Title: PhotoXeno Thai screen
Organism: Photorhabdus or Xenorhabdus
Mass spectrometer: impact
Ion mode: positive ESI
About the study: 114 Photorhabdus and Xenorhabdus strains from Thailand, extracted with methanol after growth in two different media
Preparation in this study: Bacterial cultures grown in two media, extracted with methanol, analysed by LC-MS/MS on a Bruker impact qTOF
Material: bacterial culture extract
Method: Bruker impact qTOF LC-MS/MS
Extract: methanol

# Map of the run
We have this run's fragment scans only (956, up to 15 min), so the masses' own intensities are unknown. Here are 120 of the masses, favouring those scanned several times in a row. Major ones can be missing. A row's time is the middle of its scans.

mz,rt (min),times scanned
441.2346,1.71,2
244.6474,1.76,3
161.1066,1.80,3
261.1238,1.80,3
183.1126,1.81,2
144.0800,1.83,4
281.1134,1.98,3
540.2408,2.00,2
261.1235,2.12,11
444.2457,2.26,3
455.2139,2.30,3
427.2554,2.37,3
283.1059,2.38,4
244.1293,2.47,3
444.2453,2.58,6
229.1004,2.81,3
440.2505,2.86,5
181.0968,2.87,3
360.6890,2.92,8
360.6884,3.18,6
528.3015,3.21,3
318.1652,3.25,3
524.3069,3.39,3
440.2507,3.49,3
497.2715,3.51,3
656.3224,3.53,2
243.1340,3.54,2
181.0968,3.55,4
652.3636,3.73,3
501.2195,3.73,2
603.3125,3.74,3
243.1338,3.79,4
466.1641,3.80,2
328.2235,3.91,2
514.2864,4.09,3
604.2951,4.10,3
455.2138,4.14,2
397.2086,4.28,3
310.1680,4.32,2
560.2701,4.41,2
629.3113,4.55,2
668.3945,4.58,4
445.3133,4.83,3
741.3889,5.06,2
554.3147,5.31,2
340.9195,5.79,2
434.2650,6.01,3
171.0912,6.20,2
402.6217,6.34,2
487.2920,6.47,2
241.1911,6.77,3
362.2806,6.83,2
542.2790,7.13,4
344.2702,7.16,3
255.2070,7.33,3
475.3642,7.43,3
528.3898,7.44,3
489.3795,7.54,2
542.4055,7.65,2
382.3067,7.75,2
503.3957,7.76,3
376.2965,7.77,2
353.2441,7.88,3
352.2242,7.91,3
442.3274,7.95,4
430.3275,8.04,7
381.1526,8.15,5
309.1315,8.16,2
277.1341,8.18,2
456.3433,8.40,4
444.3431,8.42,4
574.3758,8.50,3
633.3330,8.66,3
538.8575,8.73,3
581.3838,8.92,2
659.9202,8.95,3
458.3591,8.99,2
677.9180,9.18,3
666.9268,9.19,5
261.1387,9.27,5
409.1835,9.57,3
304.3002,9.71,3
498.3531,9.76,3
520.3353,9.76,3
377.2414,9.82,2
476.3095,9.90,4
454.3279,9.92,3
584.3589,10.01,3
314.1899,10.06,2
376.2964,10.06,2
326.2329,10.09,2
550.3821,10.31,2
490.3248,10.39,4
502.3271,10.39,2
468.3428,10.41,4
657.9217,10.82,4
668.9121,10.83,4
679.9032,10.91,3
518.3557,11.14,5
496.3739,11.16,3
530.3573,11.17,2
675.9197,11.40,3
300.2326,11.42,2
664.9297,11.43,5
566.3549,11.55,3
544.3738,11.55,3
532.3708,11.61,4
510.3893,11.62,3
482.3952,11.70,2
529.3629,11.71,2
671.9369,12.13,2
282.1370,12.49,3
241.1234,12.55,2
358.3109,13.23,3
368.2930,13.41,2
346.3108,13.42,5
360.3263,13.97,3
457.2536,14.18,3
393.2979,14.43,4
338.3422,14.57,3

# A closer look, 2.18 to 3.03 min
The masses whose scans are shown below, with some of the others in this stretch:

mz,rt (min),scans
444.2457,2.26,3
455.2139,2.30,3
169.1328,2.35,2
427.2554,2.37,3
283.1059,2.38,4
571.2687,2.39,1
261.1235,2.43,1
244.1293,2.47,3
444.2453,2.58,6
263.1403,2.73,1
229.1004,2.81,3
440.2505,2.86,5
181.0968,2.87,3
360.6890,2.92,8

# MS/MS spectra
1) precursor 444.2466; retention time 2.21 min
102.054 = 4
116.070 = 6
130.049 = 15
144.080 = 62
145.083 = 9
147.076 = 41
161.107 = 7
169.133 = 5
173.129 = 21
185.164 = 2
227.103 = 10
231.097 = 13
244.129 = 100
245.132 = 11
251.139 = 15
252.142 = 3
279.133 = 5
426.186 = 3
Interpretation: C19H34N5O7+; most likely C19H33N5O7 as [M+H]+. No structure assigned. This scan alone may not settle the call.

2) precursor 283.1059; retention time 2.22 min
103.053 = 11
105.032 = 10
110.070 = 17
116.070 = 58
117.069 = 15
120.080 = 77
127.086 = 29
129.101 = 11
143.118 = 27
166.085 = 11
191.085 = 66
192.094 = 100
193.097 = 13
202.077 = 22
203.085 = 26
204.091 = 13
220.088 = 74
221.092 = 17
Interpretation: The ion is C14H16N2NaO3+. Another ion of the same compound would help confirm this.

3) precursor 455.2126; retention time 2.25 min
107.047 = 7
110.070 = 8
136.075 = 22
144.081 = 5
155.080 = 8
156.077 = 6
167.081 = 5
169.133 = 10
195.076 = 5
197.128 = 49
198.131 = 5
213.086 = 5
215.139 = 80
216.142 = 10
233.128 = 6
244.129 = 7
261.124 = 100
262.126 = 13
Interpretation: C20H31N4O8+; most likely C20H30N4O8 as [M+H]+. No structure assigned.
Chance of each structure for C20H30N4O8 [M+H]+:
  CC(C)C(NC(=O)C1CCCN1C(=O)C(CCC(=O)O)NC(=O)C1CCC(=O)N1)C(=O)O (in silico) (13%)
  none of these (87%)

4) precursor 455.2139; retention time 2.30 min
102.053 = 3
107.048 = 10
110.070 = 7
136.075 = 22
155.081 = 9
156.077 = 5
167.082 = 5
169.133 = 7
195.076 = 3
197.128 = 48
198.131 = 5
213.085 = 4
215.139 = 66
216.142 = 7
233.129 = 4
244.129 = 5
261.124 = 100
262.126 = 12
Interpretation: Peaks explained: 215.139 C10H19N2O3+, 197.128 C10H17N2O2+, 136.075 C8H10NO+, 107.048 C7H7O+. C20H31N4O8+; most likely C20H30N4O8 as [M+H]+. No structure assigned.
Chance of each structure for C20H30N4O8 [M+H]+:
  CC(C)C(NC(=O)C1CCCN1C(=O)C(CCC(=O)O)NC(=O)C1CCC(=O)N1)C(=O)O (in silico) (13%)
  none of these (87%)

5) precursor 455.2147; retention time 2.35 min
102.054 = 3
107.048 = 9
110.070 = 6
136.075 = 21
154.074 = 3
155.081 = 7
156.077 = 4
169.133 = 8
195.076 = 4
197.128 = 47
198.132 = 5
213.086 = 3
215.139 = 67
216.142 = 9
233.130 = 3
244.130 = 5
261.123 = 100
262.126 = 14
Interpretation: C20H31N4O8+; most likely C20H30N4O8 as [M+H]+. No structure assigned.
Chance of each structure for C20H30N4O8 [M+H]+:
  CC(C)C(NC(=O)C1CCCN1C(=O)C(CCC(=O)O)NC(=O)C1CCC(=O)N1)C(=O)O (in silico) (13%)
  none of these (87%)

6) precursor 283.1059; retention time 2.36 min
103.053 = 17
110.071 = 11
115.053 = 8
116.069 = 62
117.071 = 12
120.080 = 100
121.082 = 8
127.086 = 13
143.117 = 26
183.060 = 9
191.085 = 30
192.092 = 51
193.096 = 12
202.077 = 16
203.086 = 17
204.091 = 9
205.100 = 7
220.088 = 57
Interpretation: The ion is C14H16N2NaO3+. Another ion of the same compound would help confirm this.

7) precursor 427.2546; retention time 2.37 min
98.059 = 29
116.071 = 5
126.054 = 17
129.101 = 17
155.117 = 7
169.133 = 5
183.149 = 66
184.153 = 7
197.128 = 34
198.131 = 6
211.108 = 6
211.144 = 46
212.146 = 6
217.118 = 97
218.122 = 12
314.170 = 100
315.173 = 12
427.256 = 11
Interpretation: C20H35N4O6+; most likely C20H34N4O6 as [M+H]+. No structure assigned. Class: Polypeptides.
Chance of each structure for C20H34N4O6 [M+H]+:
  CCC(C)C(N)C(=O)N1CCCC1C(=O)N1CCCC1C(=O)NC(C(=O)O)C(C)O (in silico) (8%)
  CC(C)CC(N)C(=O)N1CCCC1C(=O)N1CCCC1C(=O)NC(C(=O)O)C(C)O (in silico) (5%)
  none of these (87%)

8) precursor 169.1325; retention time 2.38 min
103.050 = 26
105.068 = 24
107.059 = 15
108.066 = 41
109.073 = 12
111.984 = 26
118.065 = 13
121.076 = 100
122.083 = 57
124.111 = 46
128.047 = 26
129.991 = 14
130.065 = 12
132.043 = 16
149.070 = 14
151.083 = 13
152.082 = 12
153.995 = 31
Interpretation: Losses from the precursor: CH3NO to 124.111. The ion is C9H17N2O+. This scan alone may not settle the call. Some main peaks are unassigned, so the spectrum may be mixed.

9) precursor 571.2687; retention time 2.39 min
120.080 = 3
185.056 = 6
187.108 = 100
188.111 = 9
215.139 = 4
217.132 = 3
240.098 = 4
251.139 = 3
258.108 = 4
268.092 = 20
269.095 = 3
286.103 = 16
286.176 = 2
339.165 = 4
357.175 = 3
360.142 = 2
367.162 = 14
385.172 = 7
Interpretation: C24H39N6O10+; most likely C24H38N6O10 as [M+H]+. No structure assigned.

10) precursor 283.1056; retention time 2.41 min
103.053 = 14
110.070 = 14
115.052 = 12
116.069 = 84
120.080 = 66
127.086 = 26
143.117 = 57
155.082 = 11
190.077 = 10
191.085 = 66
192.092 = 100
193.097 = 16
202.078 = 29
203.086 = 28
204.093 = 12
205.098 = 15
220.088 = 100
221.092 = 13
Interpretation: The ion is C14H16N2NaO3+. Another ion of the same compound would help confirm this.

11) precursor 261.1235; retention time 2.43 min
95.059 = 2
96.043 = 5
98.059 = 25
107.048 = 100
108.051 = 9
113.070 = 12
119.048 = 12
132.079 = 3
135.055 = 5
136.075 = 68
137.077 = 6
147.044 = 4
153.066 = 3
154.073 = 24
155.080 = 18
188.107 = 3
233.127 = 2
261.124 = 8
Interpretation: [M+H]+ of cyclo(tyrosyl-prolyl) (C14H16N2O3); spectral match. c1(O)ccc(CC2N=C(O)C3CCCN3C2=O)cc1

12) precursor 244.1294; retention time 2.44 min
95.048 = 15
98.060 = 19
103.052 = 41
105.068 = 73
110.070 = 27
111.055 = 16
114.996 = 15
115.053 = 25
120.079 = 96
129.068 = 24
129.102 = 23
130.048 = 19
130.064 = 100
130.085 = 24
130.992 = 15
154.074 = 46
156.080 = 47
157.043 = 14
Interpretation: Fragments with one fitting formula: 111.055 C5H7N2O+, 98.060 C5H8NO+. Ranked ion formulas (unconfirmed): C10H18N3O4+, score 0.36.

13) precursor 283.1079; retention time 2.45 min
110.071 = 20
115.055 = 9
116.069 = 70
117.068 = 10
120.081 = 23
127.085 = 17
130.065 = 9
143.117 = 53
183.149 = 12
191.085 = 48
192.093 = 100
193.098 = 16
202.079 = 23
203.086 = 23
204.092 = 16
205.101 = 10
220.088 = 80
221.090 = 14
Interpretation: Elutes with scan 11, and together they fit one molecule, C14H16N2O3, as [M+H]+ there and [M+Na]+ here. From this scan alone: Reads as metal adduct ion.

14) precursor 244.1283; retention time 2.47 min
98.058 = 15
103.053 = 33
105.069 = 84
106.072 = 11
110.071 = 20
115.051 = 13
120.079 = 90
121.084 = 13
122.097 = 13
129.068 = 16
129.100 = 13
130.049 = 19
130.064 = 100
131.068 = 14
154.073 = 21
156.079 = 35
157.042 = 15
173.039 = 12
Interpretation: Fragments with one fitting formula: 130.049 C5H8NO3+, 105.069 C8H9+. Ranked ion formulas (unconfirmed): C10H18N3O4+, score 0.19.

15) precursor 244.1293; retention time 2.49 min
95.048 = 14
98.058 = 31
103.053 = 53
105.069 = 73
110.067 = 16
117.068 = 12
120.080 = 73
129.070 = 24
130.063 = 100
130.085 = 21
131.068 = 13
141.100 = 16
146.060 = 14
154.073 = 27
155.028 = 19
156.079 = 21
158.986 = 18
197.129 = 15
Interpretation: Fragments with one fitting formula: 120.080 C8H10N+, 105.069 C8H9+. Ranked ion formulas (unconfirmed): C10H18N3O4+, score 0.44.

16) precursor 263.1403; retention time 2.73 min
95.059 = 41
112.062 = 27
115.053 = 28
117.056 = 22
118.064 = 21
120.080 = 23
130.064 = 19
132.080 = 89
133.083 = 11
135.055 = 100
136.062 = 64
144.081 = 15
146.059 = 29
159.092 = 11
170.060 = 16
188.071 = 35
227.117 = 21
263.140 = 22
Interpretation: Losses from the precursor: 2 H2O to 227.117. Tentatively Prolylyphenylalanine, O=C(O)C(Cc1ccccc1)NC(=O)C1CCCN1 or a related isomer (C14H18N2O3, [M+H]+). The call may need more than this one scan.
Chance of each structure for C14H18N2O3 [M+H]+:
  Prolylyphenylalanine, O=C(O)C(Cc1ccccc1)NC(=O)C1CCCN1 (48%)
  none of these (52%)

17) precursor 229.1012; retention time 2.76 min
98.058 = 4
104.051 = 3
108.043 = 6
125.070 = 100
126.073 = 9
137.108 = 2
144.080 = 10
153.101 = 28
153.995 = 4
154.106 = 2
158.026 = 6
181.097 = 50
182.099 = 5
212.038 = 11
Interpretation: Losses from the precursor: CH4S to 181.097. Assigned ions: 181.097 C9H13N2O2+, 125.070 C6H9N2O+. Tentatively cyclo(methionylpropyl), CSCCC1NC(=O)C2CCCN2C1=O or a related isomer (C10H16N2O2S, [M+H]+).

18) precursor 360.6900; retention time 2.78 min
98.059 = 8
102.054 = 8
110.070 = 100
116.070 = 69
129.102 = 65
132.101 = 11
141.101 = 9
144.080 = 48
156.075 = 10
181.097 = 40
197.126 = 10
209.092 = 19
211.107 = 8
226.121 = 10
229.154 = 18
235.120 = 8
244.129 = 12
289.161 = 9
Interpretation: Fragments with one fitting formula: 144.080 C10H10N+, 116.070 C5H10NO2+, 102.054 C4H8NO2+.

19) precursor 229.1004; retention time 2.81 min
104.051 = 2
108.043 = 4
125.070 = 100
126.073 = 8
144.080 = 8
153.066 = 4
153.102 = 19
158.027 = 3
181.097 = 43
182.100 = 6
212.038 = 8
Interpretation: Fragments: 181.097 C9H13N2O2+, 153.102 C8H13N2O+, 125.070 C6H9N2O+. Tentatively cyclo(methionylpropyl), CSCCC1NC(=O)C2CCCN2C1=O or a related isomer (C10H16N2O2S, [M+H]+).

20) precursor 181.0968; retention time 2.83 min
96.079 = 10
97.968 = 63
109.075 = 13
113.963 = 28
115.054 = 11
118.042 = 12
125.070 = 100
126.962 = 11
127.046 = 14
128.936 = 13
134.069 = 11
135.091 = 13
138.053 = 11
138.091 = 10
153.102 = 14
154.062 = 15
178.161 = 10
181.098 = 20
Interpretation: Losses from the precursor: CO to 153.102, CH2O2 to 135.091. Peaks explained: 153.102 C8H13N2O+, 135.091 C8H11N2+, 125.070 C6H9N2O+. Tentative composition C9H13N2O2+. May be an in-source fragment.

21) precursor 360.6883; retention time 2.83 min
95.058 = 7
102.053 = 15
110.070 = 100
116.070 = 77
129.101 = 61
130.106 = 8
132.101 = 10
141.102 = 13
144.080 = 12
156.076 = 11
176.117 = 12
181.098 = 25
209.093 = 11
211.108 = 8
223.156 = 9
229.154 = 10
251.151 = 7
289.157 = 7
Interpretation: Fragments with one fitting formula: 144.080 C10H10N+, 132.101 C6H14NO2+, 116.070 C5H10NO2+, 102.053 C4H8NO2+.

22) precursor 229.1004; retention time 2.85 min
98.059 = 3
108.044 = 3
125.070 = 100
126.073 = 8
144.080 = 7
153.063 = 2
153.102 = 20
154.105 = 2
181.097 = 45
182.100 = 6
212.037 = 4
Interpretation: Losses from the precursor: CH4S to 181.097. Fragments: 181.097 C9H13N2O2+, 153.102 C8H13N2O+, 144.080 C10H10N+, 125.070 C6H9N2O+. Tentatively cyclo(methionylpropyl), CSCCC1NC(=O)C2CCCN2C1=O or a related isomer (C10H16N2O2S, [M+H]+).

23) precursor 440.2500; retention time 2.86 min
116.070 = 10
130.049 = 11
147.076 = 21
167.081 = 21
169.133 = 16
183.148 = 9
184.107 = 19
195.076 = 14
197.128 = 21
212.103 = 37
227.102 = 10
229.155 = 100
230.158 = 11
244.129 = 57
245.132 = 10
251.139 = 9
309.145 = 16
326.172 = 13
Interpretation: Assigned product ions: 229.155 C11H21N2O3+, 212.103 C9H14N3O3+, 167.081 C8H11N2O2+. C20H34N5O6+; most likely C20H33N5O6 as [M+H]+. No structure assigned.

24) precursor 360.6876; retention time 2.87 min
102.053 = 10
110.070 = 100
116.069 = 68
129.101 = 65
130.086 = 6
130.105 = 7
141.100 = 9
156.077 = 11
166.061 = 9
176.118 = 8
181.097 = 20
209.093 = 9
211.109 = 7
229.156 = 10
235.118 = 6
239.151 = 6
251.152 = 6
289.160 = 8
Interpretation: Fragments with one fitting formula: 130.086 C6H12NO2+, 116.069 C5H10NO2+, 102.053 C4H8NO2+.

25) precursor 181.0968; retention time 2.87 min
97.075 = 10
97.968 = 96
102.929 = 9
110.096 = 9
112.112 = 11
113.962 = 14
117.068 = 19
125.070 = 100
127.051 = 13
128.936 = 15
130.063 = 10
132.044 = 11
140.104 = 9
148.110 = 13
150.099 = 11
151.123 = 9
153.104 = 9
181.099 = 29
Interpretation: Tentative composition C9H13N2O2+. May be an in-source fragment. Some main peaks are unassigned, so the spectrum may be mixed.

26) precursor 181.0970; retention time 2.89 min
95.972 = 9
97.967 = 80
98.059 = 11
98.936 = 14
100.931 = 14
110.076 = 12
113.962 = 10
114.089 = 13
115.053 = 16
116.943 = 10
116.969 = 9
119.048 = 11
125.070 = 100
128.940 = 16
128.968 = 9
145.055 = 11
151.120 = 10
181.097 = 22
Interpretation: Tentative composition C9H13N2O2+. Some main peaks are unassigned, so the spectrum may be mixed.

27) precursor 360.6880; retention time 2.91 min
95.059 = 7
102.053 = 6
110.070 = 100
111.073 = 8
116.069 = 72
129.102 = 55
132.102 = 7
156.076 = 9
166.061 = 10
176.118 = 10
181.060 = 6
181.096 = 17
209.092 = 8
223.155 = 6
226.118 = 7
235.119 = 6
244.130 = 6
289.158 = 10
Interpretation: Fragments with one fitting formula: 132.102 C6H14NO2+, 116.069 C5H10NO2+, 102.053 C4H8NO2+.

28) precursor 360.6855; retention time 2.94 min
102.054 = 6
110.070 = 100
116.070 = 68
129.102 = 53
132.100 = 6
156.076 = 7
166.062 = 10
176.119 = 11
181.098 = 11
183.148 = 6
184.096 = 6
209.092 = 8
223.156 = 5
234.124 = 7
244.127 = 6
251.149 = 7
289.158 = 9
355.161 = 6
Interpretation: Fragments with one fitting formula: 116.070 C5H10NO2+, 110.070 C5H8N3+, 102.054 C4H8NO2+.

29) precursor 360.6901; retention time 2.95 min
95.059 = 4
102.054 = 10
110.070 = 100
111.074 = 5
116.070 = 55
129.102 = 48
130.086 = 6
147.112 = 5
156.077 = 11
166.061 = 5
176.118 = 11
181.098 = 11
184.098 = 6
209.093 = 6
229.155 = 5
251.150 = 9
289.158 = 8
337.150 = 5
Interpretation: Fragments with one fitting formula: 130.086 C6H12NO2+, 116.070 C5H10NO2+, 102.054 C4H8NO2+.

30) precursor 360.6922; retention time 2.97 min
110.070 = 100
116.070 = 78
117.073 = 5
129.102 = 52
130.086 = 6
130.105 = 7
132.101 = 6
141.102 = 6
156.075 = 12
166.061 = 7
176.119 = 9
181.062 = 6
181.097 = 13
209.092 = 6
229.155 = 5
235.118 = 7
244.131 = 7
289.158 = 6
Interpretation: Fragments with one fitting formula: 141.102 C7H13N2O+, 116.070 C5H10NO2+, 110.070 C5H8N3+.

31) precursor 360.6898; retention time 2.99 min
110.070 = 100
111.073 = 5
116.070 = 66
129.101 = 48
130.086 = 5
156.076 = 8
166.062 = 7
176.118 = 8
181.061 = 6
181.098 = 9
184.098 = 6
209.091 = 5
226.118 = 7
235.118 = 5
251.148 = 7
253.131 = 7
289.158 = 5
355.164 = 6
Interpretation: Fragments with one fitting formula: 130.086 C6H12NO2+, 116.070 C5H10NO2+.

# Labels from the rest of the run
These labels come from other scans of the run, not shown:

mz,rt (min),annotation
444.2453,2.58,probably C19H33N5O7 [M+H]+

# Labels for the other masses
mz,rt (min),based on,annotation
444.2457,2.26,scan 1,probably C19H33N5O7 [M+H]+
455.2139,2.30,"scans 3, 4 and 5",probably C20H30N4O8 [M+H]+
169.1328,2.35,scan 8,probably C9H17N2O+ (the spectrum may be mixed)
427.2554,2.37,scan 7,probably C20H34N4O6 [M+H]+
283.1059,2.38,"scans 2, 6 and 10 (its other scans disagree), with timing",probably [M+Na]+ of the molecule that gives 261.1235 (putatively cyclo(tyrosyl-prolyl))
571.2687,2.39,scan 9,probably C24H38N6O10 [M+H]+
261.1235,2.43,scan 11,"putatively cyclo(tyrosyl-prolyl), C14H16N2O3 [M+H]+"
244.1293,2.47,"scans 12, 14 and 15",unassigned
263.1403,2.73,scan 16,"tentatively Prolylyphenylalanine or an isomer, C14H18N2O3 [M+H]+"
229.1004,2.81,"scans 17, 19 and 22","tentatively cyclo(methionylpropyl) or an isomer, C10H16N2O2S [M+H]+"
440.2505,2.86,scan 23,probably C20H33N5O6 [M+H]+
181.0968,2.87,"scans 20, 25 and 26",tentatively C9H13N2O2+
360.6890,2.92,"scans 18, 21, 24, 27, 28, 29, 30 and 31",unassigned

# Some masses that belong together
- At 2.43 min, 2 masses probably come from one molecule, putatively cyclo(tyrosyl-prolyl) (C14H16N2O3): 261.1235 [M+H]+ and 283.1059 [M+Na]+.